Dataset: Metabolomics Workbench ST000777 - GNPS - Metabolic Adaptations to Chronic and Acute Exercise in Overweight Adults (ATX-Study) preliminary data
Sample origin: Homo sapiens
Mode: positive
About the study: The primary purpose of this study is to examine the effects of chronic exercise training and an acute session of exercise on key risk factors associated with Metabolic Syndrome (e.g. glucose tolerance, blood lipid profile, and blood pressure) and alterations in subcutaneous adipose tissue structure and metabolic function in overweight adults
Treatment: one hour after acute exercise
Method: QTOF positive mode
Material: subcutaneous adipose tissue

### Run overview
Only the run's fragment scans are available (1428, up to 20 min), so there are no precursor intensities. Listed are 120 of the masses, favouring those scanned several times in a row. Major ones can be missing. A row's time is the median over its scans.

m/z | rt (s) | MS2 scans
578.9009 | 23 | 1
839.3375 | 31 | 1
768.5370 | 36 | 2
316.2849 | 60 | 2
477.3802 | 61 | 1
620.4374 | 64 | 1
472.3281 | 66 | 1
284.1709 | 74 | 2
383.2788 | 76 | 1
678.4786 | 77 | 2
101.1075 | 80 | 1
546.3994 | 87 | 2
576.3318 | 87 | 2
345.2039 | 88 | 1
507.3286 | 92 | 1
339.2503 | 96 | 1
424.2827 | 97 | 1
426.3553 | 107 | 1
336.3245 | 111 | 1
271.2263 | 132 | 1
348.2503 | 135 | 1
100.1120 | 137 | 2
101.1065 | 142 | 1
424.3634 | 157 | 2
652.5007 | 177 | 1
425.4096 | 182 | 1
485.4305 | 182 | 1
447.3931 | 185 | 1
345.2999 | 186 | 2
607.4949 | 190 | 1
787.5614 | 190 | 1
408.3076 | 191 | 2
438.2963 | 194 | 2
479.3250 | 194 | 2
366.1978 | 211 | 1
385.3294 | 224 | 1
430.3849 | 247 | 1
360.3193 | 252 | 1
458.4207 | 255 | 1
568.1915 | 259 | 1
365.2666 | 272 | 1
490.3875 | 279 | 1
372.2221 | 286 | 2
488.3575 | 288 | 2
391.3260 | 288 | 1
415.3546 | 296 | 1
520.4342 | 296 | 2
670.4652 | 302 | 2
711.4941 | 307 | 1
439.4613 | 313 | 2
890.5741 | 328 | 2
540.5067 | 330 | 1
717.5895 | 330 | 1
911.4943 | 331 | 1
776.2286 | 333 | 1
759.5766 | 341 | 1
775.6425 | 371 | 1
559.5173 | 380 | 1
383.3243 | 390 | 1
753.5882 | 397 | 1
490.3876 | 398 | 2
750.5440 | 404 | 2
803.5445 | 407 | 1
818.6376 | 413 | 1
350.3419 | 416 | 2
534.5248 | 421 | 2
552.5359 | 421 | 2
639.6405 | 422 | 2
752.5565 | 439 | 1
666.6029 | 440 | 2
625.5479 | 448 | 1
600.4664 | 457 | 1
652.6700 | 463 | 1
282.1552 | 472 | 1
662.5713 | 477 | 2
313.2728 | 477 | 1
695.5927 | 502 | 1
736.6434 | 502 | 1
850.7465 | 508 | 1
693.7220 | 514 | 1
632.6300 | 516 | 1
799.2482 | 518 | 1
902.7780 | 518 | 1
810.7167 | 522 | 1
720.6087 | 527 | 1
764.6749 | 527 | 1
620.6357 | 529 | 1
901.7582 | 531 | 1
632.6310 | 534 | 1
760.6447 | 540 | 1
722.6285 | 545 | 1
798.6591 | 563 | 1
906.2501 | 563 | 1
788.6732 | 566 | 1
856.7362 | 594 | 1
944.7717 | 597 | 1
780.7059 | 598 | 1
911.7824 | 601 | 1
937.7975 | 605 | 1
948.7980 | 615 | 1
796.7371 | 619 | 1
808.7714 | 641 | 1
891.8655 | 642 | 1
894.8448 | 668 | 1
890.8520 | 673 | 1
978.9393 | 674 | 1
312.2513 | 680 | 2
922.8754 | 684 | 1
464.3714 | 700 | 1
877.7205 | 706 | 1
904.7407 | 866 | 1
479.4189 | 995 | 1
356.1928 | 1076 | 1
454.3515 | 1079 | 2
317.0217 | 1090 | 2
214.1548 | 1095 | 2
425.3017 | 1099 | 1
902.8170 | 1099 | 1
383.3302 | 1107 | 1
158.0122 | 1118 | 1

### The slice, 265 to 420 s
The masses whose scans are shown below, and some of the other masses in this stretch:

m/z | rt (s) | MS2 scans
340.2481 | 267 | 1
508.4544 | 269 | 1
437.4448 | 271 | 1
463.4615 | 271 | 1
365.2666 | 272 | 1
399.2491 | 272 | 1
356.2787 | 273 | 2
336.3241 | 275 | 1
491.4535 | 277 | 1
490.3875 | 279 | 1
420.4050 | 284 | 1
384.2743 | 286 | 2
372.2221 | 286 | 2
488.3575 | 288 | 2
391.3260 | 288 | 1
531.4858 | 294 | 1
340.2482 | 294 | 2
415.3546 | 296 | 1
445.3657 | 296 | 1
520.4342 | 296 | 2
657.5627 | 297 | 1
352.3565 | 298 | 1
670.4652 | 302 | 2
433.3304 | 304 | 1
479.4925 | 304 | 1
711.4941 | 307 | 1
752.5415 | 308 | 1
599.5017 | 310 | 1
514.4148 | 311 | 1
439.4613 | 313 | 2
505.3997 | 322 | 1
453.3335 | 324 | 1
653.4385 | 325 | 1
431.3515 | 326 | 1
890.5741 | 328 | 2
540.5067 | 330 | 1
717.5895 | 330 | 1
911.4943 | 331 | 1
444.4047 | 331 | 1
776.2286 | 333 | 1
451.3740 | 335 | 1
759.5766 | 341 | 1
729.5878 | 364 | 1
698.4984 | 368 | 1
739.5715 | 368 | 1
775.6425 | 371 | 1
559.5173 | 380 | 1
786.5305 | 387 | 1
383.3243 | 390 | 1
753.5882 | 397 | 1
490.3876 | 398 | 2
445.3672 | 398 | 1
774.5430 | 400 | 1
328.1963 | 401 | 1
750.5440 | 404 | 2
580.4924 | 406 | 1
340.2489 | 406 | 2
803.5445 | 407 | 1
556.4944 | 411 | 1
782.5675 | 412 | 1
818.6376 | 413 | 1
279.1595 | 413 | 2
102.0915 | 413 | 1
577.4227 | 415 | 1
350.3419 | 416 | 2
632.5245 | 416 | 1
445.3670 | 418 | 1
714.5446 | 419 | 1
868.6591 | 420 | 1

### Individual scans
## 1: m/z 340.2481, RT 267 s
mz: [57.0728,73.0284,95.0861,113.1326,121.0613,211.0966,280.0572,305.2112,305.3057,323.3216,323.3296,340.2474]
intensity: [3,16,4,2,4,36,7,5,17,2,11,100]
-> Ion formula probably C19H34NO4+.
Annotated peaks: m/z 340.2474 precursor; m/z 305.2112 C19H29O3+ loss of H2O + NH3; m/z 211.0966 C11H15O4+; m/z 113.1326 C8H17+; m/z 95.0861 C7H11+; m/z 73.0284 C3H5O2+

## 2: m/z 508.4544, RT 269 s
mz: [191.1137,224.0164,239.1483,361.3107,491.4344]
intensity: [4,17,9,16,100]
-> Tentatively 2-[2-[2-[2-(2-octadecoxyethoxy)ethoxy]ethoxy]ethoxy]ethanol, CCCCCCCCCCCCCCCCCCOCCOCCOCCOCCOCCO or a related isomer (C28H58O6, [M+NH4]+).
Annotated peaks: m/z 491.4344 C28H59O6+ loss of NH3; m/z 239.1483 C10H23O6+

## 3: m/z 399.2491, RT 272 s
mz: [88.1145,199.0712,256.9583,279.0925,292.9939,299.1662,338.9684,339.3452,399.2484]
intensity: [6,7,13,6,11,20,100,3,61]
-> Ion formula probably C18H40O7P+. Much of the strong signal is not assigned to this ion.

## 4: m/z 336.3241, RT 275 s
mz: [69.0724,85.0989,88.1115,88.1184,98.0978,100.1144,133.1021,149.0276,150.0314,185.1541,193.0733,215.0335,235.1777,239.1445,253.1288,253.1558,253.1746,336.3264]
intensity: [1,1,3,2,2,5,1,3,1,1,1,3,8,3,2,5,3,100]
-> Small ions: 133.1021 C10H13+, 88.1115 C5H14N+.

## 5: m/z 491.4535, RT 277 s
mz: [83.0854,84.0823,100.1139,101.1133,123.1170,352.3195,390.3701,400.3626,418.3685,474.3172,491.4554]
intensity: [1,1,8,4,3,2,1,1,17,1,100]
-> Tentatively CCCCCCCCCCCCCCCCCCC1CC(=O)N(C2CC(C)(C)NC(C)(C)C2)C1=O or a related isomer (C31H58N2O2, [M+H]+).
Annotated peaks: m/z 491.4554 precursor; m/z 418.3685 C27H48NO2+ loss of C4H11N; m/z 352.3195 C22H42NO2+; m/z 123.1170 C9H15+; m/z 83.0854 C6H11+

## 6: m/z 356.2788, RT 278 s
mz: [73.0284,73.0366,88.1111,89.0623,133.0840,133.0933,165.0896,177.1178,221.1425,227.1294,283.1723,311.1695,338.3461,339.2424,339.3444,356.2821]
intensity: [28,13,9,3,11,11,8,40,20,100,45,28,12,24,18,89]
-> Ion formula probably C20H38NO4+.

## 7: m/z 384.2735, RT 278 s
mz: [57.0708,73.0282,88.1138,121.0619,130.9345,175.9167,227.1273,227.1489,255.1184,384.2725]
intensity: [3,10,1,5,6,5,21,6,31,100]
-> Small ions: 73.0282 C3H5O2+, 57.0708 C4H9+.

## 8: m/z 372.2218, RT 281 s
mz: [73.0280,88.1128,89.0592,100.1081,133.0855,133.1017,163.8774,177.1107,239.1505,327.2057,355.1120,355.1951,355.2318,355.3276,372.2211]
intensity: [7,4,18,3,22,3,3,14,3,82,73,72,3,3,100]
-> Likely formula C15H30O9 ([M+NH4]+, ion C15H34NO9+).

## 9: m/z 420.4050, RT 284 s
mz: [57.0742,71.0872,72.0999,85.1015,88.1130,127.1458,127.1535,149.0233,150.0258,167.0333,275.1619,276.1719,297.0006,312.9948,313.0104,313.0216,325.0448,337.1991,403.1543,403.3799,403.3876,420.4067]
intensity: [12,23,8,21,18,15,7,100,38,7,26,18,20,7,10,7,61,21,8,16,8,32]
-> Likely formula C24H50O4 ([M+NH4]+, ion C24H54NO4+).

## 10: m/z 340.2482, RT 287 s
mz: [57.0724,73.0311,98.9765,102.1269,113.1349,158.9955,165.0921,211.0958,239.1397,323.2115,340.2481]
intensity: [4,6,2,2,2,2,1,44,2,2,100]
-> Small ions: 102.1269 C6H16N+. Candidate ion formulas, none certain: C19H34NO4+, score 0.57.

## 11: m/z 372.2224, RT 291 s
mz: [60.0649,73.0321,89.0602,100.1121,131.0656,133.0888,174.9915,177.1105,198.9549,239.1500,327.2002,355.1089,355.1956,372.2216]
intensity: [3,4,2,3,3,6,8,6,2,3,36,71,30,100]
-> Ion formula probably C15H34NO9+. This scan alone may not settle the call.

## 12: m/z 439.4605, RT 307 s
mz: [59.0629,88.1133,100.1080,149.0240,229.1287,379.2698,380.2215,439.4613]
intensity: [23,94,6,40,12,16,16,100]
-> Ion formula C28H59N2O+; adduct and structure open. This scan alone may not settle the call.

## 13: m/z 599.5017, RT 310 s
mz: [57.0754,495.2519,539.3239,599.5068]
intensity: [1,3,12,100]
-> Ion formula probably C39H67O4+.

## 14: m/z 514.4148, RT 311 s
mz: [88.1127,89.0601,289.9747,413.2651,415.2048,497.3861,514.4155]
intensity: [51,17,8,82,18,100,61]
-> Small ions: 89.0601 C4H9O2+, 88.1127 C5H14N+. Commonly read as 89.0601 (polyethylene glycol unit), though other structures fit.

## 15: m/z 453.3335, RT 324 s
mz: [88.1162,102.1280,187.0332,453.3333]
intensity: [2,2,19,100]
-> Ion formula probably C28H46NaO3+. Another ion of the same compound would help confirm this.

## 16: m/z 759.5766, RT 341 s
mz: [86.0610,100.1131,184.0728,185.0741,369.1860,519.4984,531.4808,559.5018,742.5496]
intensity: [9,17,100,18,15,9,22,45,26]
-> Tentatively the lipid SM 40:6;O2 (C45H81N2O6P, [M+H-H2O]+).
Annotated peaks: m/z 742.5496 C45H77NO5P+ loss of NH3; m/z 369.1860 C26H25O2+; m/z 184.0728 C5H15NO4P+; m/z 100.1131 C6H14N+; m/z 86.0610 C4H8NO+

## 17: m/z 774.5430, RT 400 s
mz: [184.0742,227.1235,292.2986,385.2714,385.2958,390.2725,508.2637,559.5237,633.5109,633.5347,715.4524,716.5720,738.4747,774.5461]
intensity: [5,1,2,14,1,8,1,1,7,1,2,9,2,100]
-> Ion formula C45H77NO7P+; adduct and structure open.

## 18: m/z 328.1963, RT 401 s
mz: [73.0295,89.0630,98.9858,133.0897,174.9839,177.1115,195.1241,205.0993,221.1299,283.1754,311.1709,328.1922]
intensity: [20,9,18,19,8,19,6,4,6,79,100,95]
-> Precursor loses NH3 to 311.1709, CH3NO to 283.1754. Candidate ion formulas, none certain: C13H30NO8+, score 0.63. If right, neutral C13H26O8, [M+NH4]+. If C13H30NO8+: peaks explained: 311.1709 C13H27O8+, 283.1754 C12H27O7+, 195.1241 C8H19O5+, 177.1115 C8H17O4+, 73.0295 C3H5O2+.

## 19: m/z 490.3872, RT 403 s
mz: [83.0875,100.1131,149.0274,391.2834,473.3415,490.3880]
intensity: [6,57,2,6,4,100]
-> Likely formula C30H51NO4 ([M+H]+, ion C30H52NO4+).
Annotated peaks: m/z 490.3880 precursor; m/z 391.2834 C24H39O4+ loss of C6H13N; m/z 100.1131 C6H14N+

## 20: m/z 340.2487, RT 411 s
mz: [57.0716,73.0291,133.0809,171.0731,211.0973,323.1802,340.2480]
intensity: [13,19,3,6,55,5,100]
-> Ion formula probably C19H34NO4+.
Annotated peaks: m/z 340.2480 precursor; m/z 211.0973 C11H15O4+; m/z 73.0291 C3H5O2+

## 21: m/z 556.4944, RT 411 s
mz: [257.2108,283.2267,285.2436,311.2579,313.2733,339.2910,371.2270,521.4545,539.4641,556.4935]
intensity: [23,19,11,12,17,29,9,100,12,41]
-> Fragments are those of a diacylglycerol. Mass fits DG 30:1, C33H62O5, as [M+NH4]+. Only the total of carbons and double bonds is known.
Annotated peaks: m/z 556.4935 precursor; m/z 539.4641 C33H63O5+ loss of NH3; m/z 521.4545 C33H61O4+ loss of H2O + NH3; m/z 339.2910 C21H39O3+; m/z 313.2733 C19H37O3+; m/z 311.2579 C19H35O3+; m/z 285.2436 C17H33O3+; m/z 283.2267 C17H31O3+; m/z 257.2108 C15H29O3+

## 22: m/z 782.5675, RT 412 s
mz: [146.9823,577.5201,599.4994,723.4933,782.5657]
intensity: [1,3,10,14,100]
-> Probably PC 34:1, C42H82NO8P, as [M+Na]+.
Annotated peaks: m/z 782.5657 precursor; m/z 723.4933 C39H73NaO8P+ loss of C3H9N; m/z 146.9823 C2H5NaO4P+

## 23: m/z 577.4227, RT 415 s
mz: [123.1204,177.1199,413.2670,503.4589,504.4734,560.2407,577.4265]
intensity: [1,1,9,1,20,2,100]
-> Comes out with scan 21, and together they fit one molecule, C33H62O5, as [M+NH4]+ there and [M+K]+ here. So this ion is probably C33H62KO5+.

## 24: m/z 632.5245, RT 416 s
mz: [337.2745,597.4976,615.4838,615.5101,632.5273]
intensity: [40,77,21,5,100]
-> Ion formula C39H70NO5+; adduct and structure open.

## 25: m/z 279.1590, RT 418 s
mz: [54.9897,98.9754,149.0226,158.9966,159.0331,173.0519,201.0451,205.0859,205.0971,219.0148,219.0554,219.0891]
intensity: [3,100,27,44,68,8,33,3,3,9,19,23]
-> Reads as calcium adduct ion (CaC10H27N2O4+).

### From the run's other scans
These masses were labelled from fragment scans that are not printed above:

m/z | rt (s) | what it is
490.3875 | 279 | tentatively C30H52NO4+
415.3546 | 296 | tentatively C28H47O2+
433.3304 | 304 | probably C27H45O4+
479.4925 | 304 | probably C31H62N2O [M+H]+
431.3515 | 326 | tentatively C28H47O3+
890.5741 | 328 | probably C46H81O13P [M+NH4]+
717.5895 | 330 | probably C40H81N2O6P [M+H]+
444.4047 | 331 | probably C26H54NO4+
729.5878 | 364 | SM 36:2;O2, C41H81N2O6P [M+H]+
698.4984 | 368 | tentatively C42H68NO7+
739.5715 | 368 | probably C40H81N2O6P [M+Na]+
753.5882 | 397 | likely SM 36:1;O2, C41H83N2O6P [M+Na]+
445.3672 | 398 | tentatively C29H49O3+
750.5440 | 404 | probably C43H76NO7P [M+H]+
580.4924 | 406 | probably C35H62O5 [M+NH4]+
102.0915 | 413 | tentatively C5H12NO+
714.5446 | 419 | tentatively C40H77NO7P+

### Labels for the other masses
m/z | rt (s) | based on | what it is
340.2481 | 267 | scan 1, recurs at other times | tentatively C19H34NO4+ (perhaps background, or a peak's tail)
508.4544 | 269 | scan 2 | tentatively 2-[2-[2-[2-(2-octadecoxyethoxy)ethoxy]ethoxy]ethoxy]ethanol or an isomer, C28H58O6 [M+NH4]+, usually a lab contaminant
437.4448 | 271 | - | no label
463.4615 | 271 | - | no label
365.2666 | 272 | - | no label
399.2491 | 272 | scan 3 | tentatively C18H40O7P+ (the spectrum may be mixed)
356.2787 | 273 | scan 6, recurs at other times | tentatively C20H38NO4+ (perhaps background, or a peak's tail)
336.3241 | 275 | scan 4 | no label
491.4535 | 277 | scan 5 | tentatively CCCCCCCCCCCCCCCCCCC1CC(=O)N(C2CC(C)(C)NC(C)(C)C2)C1=O or an isomer, C31H58N2O2 [M+H]+, usually a lab contaminant
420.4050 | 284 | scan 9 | probably C24H50O4 [M+NH4]+
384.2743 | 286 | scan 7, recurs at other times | no label (perhaps background, or a peak's tail)
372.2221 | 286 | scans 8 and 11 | probably C15H30O9 [M+NH4]+
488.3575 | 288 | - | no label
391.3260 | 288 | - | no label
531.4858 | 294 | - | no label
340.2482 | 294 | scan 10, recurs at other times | no label (perhaps background, or a peak's tail)
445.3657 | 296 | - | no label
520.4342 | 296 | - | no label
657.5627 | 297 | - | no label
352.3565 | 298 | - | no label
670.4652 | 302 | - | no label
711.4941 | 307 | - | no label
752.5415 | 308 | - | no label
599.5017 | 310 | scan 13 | tentatively C39H67O4+
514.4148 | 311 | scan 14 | no label
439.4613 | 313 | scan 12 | probably C28H59N2O+
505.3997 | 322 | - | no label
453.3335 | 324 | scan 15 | tentatively C28H46NaO3+
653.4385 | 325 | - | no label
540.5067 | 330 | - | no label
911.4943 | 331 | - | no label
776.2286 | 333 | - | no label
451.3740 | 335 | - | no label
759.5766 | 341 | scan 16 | tentatively SM 40:6;O2, C45H81N2O6P [M+H-H2O]+
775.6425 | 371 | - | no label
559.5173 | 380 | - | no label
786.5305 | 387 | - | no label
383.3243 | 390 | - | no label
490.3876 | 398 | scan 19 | probably C30H51NO4 [M+H]+
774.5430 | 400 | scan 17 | probably C45H77NO7P+
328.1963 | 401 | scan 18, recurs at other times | no label (perhaps background, or a peak's tail)
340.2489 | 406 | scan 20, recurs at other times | tentatively C19H34NO4+ (perhaps background, or a peak's tail)
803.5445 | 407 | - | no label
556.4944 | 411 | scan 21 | DG 30:1, C33H62O5 [M+NH4]+
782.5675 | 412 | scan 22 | likely PC 34:1, C42H82NO8P [M+Na]+
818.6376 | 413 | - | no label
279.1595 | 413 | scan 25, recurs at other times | probably a calcium adduct ion (perhaps background, or a peak's tail)
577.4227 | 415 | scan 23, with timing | probably [M+K]+ of the molecule that gives 556.4944 (DG 30:1)
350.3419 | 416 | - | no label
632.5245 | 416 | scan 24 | probably C39H70NO5+
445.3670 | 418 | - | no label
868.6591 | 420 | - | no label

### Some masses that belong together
- At 411 s, 2 masses probably come from one molecule, DG 30:1 (C33H62O5): 556.4944 [M+NH4]+ and 577.4227 [M+K]+.